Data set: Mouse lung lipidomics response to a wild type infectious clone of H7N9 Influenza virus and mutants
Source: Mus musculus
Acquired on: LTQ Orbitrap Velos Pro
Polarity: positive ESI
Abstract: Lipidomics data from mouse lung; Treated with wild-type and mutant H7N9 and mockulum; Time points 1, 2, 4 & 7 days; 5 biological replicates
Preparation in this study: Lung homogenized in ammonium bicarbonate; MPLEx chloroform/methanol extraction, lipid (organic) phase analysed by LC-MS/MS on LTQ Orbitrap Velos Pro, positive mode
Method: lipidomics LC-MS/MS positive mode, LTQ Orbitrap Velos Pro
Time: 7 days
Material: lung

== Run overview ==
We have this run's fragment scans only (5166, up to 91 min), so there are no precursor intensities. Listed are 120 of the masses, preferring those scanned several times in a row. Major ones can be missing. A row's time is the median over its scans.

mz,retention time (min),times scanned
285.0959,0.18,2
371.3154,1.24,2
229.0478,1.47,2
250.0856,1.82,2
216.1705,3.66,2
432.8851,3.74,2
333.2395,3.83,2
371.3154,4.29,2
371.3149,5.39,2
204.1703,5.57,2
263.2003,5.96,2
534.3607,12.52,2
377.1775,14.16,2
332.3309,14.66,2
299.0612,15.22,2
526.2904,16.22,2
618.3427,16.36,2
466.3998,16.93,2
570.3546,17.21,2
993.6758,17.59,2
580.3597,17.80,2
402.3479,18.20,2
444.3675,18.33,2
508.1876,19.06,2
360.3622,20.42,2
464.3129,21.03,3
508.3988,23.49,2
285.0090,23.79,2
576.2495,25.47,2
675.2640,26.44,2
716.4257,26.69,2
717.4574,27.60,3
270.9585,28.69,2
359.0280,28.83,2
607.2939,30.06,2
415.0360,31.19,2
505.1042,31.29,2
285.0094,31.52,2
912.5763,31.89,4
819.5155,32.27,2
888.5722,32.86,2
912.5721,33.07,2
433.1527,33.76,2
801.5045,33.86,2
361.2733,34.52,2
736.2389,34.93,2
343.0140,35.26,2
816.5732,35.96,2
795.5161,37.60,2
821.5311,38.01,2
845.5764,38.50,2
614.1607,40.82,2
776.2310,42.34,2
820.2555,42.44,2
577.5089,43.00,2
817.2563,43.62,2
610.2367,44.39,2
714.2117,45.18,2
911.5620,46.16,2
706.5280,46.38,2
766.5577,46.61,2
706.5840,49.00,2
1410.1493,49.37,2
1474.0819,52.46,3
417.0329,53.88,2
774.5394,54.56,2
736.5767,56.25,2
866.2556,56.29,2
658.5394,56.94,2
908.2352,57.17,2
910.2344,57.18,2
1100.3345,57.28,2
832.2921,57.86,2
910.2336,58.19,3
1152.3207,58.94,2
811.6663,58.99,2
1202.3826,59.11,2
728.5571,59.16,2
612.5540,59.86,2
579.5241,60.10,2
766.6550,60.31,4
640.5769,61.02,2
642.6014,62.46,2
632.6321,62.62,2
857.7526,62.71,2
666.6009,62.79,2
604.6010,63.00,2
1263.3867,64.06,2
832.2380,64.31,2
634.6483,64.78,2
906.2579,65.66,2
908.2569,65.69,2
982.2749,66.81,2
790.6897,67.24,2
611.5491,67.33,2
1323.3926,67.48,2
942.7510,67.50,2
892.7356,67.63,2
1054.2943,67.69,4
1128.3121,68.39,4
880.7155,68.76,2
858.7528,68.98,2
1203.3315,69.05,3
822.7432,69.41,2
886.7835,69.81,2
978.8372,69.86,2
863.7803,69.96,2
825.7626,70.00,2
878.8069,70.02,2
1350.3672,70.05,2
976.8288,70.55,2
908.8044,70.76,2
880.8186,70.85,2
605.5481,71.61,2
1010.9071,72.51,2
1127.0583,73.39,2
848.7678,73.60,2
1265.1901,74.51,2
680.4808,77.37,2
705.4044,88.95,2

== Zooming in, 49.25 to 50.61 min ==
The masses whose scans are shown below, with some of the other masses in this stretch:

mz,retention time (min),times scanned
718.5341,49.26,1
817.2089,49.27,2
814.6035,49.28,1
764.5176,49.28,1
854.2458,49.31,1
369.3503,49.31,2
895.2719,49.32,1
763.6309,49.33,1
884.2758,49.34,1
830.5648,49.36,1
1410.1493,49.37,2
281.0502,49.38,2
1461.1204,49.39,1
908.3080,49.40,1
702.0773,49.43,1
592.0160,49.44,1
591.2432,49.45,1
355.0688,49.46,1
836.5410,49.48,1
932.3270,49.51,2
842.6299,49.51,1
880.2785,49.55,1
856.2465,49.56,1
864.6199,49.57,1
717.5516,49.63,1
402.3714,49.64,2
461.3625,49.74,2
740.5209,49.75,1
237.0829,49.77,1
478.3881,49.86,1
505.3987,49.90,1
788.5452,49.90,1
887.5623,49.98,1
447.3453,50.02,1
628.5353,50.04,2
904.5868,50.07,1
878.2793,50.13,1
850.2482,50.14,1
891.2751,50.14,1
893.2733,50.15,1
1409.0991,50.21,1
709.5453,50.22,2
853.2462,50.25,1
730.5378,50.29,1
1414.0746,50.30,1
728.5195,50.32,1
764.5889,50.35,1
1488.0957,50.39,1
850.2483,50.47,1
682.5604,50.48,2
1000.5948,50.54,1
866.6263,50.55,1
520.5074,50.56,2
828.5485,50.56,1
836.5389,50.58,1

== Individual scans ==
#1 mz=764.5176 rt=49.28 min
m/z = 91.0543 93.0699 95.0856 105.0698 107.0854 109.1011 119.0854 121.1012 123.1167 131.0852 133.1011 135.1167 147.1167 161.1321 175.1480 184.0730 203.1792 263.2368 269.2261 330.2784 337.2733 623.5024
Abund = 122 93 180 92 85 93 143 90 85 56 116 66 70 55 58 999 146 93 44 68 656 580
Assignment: Ion formula C43H75NO8P+; adduct and structure open. Class: Glycerophospholipids.
Assigned peaks: 91.0543 = C7H7+; 93.0699 = C7H9+; 95.0856 = C7H11+; 105.0698 = C8H9+; 107.0854 = C8H11+; 109.1011 = C8H13+; 119.0854 = C9H11+; 121.1012 = C9H13+; 123.1167 = C9H15+; 131.0852 = C10H11+; 133.1011 = C10H13+; 135.1167 = C10H15+; 147.1167 = C11H15+; 161.1321 = C12H17+; 175.1480 = C13H19+; 184.0730 = C5H15NO4P+; 203.1792 = C15H23+; 263.2368 = C18H31O+; 269.2261 = C20H29+; 330.2784 = C22H36NO+; 337.2733 = C21H37O3+; 623.5024 = C41H67O4+ (C2H8NO4P lost)

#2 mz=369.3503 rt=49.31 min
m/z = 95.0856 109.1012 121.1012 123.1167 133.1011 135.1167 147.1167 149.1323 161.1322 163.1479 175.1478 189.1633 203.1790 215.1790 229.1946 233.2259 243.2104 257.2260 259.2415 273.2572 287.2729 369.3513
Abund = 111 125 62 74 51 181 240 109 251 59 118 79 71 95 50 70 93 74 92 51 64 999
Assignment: Ion formula C27H45+; adduct and structure open. Class: Steroids and steroid derivatives.
Assigned peaks: 95.0856 = C7H11+; 109.1012 = C8H13+; 121.1012 = C9H13+; 123.1167 = C9H15+; 133.1011 = C10H13+; 135.1167 = C10H15+; 147.1167 = C11H15+; 149.1323 = C11H17+; 161.1322 = C12H17+; 163.1479 = C12H19+; 175.1478 = C13H19+ (C14H26 lost); 189.1633 = C14H21+ (C13H24 lost); 203.1790 = C15H23+ (C12H22 lost); 215.1790 = C16H23+ (C11H22 lost); 229.1946 = C17H25+ (C10H20 lost); 233.2259 = C17H29+ (C10H16 lost); 243.2104 = C18H27+ (C9H18 lost); 257.2260 = C19H29+ (C8H16 lost); 259.2415 = C19H31+ (C8H14 lost); 273.2572 = C20H33+ (C7H12 lost); 287.2729 = C21H35+ (C6H10 lost); 369.3513 = C27H45+ precursor

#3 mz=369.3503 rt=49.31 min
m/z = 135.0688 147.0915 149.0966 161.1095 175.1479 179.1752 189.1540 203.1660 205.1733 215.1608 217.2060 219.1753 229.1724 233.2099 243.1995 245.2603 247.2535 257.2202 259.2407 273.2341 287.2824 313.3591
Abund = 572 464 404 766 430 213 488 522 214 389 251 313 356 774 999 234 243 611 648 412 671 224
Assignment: Ion formula C27H45+; adduct and structure open. A better scan would help confirm this. Some main peaks are unassigned, so the spectrum may be mixed.

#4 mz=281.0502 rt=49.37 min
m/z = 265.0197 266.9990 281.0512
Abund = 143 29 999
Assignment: Ion formula probably C13H14ClN2OS+.
Assigned peaks: 265.0197 = C12H10ClN2OS+ (CH4 lost); 281.0512 = C13H14ClN2OS+ precursor

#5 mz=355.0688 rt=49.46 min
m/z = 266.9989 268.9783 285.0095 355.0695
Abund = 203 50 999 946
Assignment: Likely siloxane background ion.

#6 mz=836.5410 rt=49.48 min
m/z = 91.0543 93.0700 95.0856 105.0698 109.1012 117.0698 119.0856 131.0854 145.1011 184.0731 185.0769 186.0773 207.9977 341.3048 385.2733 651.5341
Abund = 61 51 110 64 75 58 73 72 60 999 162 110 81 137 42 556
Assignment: Lipid: PS 40:6 (C46H78NO10P, [M+H]+).
Assigned peaks: 91.0543 = C7H7+; 93.0700 = C7H9+; 95.0856 = C7H11+; 105.0698 = C8H9+; 109.1012 = C8H13+; 117.0698 = C9H9+; 119.0856 = C9H11+; 131.0854 = C10H11+; 145.1011 = C11H13+; 341.3048 = C21H41O3+; 385.2733 = C25H37O3+

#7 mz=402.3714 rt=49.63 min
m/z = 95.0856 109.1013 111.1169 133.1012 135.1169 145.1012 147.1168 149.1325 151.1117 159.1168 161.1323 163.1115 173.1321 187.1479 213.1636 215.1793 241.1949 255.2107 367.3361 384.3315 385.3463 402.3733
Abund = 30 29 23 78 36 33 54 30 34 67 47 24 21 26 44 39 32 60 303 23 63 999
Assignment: Ion formula C27H48NO+; adduct and structure open. Class: Steroids and steroid derivatives.
Assigned peaks: 95.0856 = C7H11+; 109.1013 = C8H13+; 111.1169 = C8H15+; 133.1012 = C10H13+; 135.1169 = C10H15+; 145.1012 = C11H13+; 147.1168 = C11H15+; 149.1325 = C11H17+; 151.1117 = C10H15O+; 159.1168 = C12H15+; 161.1323 = C12H17+; 163.1115 = C11H15O+; 173.1321 = C13H17+; 187.1479 = C14H19+; 213.1636 = C16H21+; 215.1793 = C16H23+ (C11H25NO lost); 367.3361 = C27H43+ (H2O + NH3 lost); 385.3463 = C27H45O+ (NH3 lost); 402.3733 = C27H48NO+ precursor

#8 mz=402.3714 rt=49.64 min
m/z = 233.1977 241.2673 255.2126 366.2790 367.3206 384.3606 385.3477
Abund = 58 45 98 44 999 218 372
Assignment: Ion formula probably C27H48NO+.

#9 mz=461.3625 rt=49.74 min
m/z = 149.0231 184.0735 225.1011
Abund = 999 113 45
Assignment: Ion formula probably C29H49O4+. Class: Benzene and substituted derivatives.
Possible structures for C29H48O4 [M+H]+ (probability): 1-O-decyl 2-O-undecyl benzene-1,2-dicarboxylate, CCCCCCCCCCCOC(=O)c1ccccc1C(=O)OCCCCCCCCCC 6%; 1-O-decyl 2-O-(9-methyldecyl) benzene-1,2-dicarboxylate, CCCCCCCCCCOC(=O)c1ccccc1C(=O)OCCCCCCCCC(C)C 4%; none of these 90%
Assigned peaks: 149.0231 = C8H5O3+

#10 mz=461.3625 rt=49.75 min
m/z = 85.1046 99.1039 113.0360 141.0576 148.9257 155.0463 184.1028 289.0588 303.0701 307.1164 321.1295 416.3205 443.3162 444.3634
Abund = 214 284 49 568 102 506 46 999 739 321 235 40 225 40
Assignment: Ion formula probably C29H49O4+. A better scan would help confirm this. Some main peaks are unassigned, so the spectrum may be mixed.

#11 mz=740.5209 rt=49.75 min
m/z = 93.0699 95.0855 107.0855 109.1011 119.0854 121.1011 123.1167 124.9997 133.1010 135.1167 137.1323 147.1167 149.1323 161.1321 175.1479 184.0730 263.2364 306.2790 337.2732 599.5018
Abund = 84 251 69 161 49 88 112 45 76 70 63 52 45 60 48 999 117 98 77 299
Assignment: Ion formula C41H75NO8P+; adduct and structure open.
Assigned peaks: 93.0699 = C7H9+; 95.0855 = C7H11+; 107.0855 = C8H11+; 109.1011 = C8H13+; 119.0854 = C9H11+; 121.1011 = C9H13+; 123.1167 = C9H15+; 124.9997 = C2H6O4P+; 133.1010 = C10H13+; 135.1167 = C10H15+; 137.1323 = C10H17+; 147.1167 = C11H15+; 149.1323 = C11H17+; 161.1321 = C12H17+; 175.1479 = C13H19+; 184.0730 = C5H15NO4P+; 263.2364 = C18H31O+; 306.2790 = C20H36NO+; 337.2732 = C21H37O3+; 599.5018 = C39H67O4+ (C2H8NO4P lost)

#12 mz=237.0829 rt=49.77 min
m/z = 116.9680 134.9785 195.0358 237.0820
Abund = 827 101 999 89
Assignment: Likely inorganic or metal-containing ion.

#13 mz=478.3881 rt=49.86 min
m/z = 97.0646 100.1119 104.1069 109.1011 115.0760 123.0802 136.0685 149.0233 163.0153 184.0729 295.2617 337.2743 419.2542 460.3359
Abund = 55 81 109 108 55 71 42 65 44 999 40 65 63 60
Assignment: By mass alone: 115.0760 C6H11O2+, 109.1011 C8H13+, 104.1069 C5H14NO+, 100.1119 C6H14N+, 97.0646 C6H9O+. No formula scored well. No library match.

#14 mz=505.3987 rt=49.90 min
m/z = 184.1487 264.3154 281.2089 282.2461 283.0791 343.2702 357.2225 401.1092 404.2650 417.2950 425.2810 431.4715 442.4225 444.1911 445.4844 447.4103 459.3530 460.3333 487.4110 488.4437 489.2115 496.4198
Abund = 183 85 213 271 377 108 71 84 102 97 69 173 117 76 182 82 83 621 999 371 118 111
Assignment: Ion formula probably C30H53N2O4+. A better scan would help confirm this.

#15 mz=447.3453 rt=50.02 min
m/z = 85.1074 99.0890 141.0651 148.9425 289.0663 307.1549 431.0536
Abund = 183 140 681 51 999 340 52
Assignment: Ion formula probably C28H47O4+. A better scan would help confirm this. Some main peaks are unassigned, so the spectrum may be mixed.

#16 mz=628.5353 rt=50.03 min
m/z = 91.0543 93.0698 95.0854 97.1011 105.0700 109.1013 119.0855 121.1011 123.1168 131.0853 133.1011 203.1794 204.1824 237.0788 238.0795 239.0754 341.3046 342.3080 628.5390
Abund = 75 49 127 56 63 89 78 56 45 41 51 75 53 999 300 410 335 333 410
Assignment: By mass alone: 133.1011 C10H13+, 121.1011 C9H13+, 119.0855 C9H11+, 109.1013 C8H13+, 105.0700 C8H9+, 97.1011 C7H13+, 95.0854 C7H11+, 91.0543 C7H7+. No formula scored well. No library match.

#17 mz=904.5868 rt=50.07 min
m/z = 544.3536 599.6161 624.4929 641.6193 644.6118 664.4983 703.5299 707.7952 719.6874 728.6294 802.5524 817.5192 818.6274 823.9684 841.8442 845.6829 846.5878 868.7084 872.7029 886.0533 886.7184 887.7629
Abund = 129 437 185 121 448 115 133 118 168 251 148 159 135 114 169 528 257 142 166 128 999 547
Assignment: Ion formula probably C47H87NO13P+. A better scan would help confirm this.

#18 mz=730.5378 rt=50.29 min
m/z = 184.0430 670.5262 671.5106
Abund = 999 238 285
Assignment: Ion formula probably C40H77NO8P+. A better scan would help confirm this.

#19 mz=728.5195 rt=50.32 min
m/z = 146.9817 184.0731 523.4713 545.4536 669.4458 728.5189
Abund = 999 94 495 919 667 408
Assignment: Ion C38H76NNaO8P+, likely [M+Na]+ of C38H76NO8P; structure open.
Assigned peaks: 146.9817 = C2H5NaO4P+; 545.4536 = C33H62NaO4+ (C5H14NO4P lost); 669.4458 = C35H67NaO8P+ (C3H9N lost); 728.5189 = C38H76NNaO8P+ precursor

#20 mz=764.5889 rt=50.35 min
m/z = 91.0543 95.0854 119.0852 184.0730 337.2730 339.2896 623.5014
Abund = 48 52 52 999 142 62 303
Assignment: By mass alone: 119.0852 C9H11+, 95.0854 C7H11+. No formula scored well. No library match.

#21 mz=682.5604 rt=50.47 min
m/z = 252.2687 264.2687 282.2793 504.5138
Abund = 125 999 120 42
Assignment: Ion C40H76NO7+, likely [M+H-H2O]+ of C40H77NO8; structure open. Class: Sphingolipids.
Assigned peaks: 252.2687 = C17H34N+; 264.2687 = C18H34N+; 282.2793 = C18H36NO+; 504.5138 = C34H66NO+ (C6H10O6 lost)

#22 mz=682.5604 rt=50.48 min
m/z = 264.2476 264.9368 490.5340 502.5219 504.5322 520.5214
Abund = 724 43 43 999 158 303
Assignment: Ion formula C40H76NO7+; adduct and structure open. A better scan would help confirm this.

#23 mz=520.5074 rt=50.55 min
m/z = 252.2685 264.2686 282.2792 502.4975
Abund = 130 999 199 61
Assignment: Lipid: Cer 18:1;O2/16:0 (C34H67NO3, [M+H-H2O]+).
Assigned peaks: 252.2685 = C17H34N+; 264.2686 = C18H34N+; 282.2792 = C18H36NO+; 502.4975 = C34H64NO+ (H2O lost)

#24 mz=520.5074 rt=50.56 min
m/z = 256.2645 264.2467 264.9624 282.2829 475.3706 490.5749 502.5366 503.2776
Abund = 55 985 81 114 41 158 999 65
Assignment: Ion formula C34H66NO2+; adduct and structure open. A better scan would help confirm this. Some main peaks are unassigned, so the spectrum may be mixed.

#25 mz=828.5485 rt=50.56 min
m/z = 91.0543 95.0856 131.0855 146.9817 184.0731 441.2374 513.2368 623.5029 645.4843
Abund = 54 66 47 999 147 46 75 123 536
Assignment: Lipid PC 38:6 (C46H80NO8P, [M+Na]+); chains and positions are not fixed.
Assigned peaks: 91.0543 = C7H7+; 95.0856 = C7H11+; 131.0855 = C10H11+; 146.9817 = C2H5NaO4P+; 441.2374 = C21H39NaO6P+; 513.2368 = C27H39NaO6P+

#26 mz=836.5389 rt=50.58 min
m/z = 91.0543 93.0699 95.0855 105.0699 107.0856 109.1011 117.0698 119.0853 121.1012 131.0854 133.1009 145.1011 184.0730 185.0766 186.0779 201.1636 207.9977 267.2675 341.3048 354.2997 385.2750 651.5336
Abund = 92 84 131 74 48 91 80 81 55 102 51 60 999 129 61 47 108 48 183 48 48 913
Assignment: phosphatidylserine; PS 40:6; C46H78NO10P; [M+H]+.
Assigned peaks: 91.0543 = C7H7+; 93.0699 = C7H9+; 95.0855 = C7H11+; 105.0699 = C8H9+; 107.0856 = C8H11+; 109.1011 = C8H13+; 117.0698 = C9H9+; 119.0853 = C9H11+; 121.1012 = C9H13+; 131.0854 = C10H11+; 133.1009 = C10H13+; 145.1011 = C11H13+; 201.1636 = C15H21+; 267.2675 = C18H35O+; 341.3048 = C21H41O3+; 354.2997 = C21H40NO3+; 385.2750 = C25H37O3+

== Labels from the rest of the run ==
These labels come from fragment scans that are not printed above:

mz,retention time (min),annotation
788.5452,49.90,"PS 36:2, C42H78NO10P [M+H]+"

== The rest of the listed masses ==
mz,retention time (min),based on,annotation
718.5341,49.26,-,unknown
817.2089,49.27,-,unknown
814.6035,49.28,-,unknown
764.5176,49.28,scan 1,C43H75NO8P+
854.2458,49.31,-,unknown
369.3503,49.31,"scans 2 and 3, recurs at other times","C27H45+ (perhaps background, or a peak's tail)"
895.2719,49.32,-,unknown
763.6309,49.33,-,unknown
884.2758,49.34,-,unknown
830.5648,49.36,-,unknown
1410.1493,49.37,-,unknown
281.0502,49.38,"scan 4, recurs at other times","tentatively C13H14ClN2OS+ (perhaps background, or a peak's tail)"
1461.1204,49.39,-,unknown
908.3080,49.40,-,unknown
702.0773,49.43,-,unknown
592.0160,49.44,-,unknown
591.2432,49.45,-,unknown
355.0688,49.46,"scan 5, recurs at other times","probably a siloxane background ion (perhaps background, or a peak's tail)"
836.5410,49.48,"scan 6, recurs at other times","PS 40:6, C46H78NO10P [M+H]+ (perhaps background, or a peak's tail)"
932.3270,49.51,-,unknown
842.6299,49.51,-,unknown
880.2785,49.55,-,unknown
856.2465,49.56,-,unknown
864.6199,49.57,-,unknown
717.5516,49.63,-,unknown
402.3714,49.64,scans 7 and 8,C27H48NO+
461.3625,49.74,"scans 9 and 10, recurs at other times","tentatively C29H49O4+ (perhaps background, or a peak's tail)"
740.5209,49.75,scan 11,C41H75NO8P+
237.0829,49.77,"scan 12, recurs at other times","probably an inorganic or metal-containing ion (perhaps background, or a peak's tail)"
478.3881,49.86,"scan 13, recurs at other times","unknown (perhaps background, or a peak's tail)"
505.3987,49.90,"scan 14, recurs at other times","tentatively C30H53N2O4+ (perhaps background, or a peak's tail)"
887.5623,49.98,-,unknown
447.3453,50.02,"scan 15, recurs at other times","tentatively C28H47O4+ (the spectrum may be mixed) (perhaps background, or a peak's tail)"
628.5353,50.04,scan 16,unknown
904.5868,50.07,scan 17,tentatively C47H87NO13P+
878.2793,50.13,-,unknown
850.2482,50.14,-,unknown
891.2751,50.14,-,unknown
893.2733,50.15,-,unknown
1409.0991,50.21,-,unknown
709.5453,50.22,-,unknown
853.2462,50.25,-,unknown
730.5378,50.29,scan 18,tentatively C40H77NO8P+
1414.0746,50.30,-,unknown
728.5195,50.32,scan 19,probably C38H76NO8P [M+Na]+
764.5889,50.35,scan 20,unknown
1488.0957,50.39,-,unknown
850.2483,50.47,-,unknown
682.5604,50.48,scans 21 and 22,probably C40H77NO8 [M+H-H2O]+
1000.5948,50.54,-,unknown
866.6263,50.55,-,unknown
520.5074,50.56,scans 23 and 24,"Cer 18:1;O2/16:0, C34H67NO3 [M+H-H2O]+"
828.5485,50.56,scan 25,"PC 38:6, C46H80NO8P [M+Na]+"
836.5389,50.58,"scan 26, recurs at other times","PS 40:6, C46H78NO10P [M+H]+ (perhaps background, or a peak's tail)"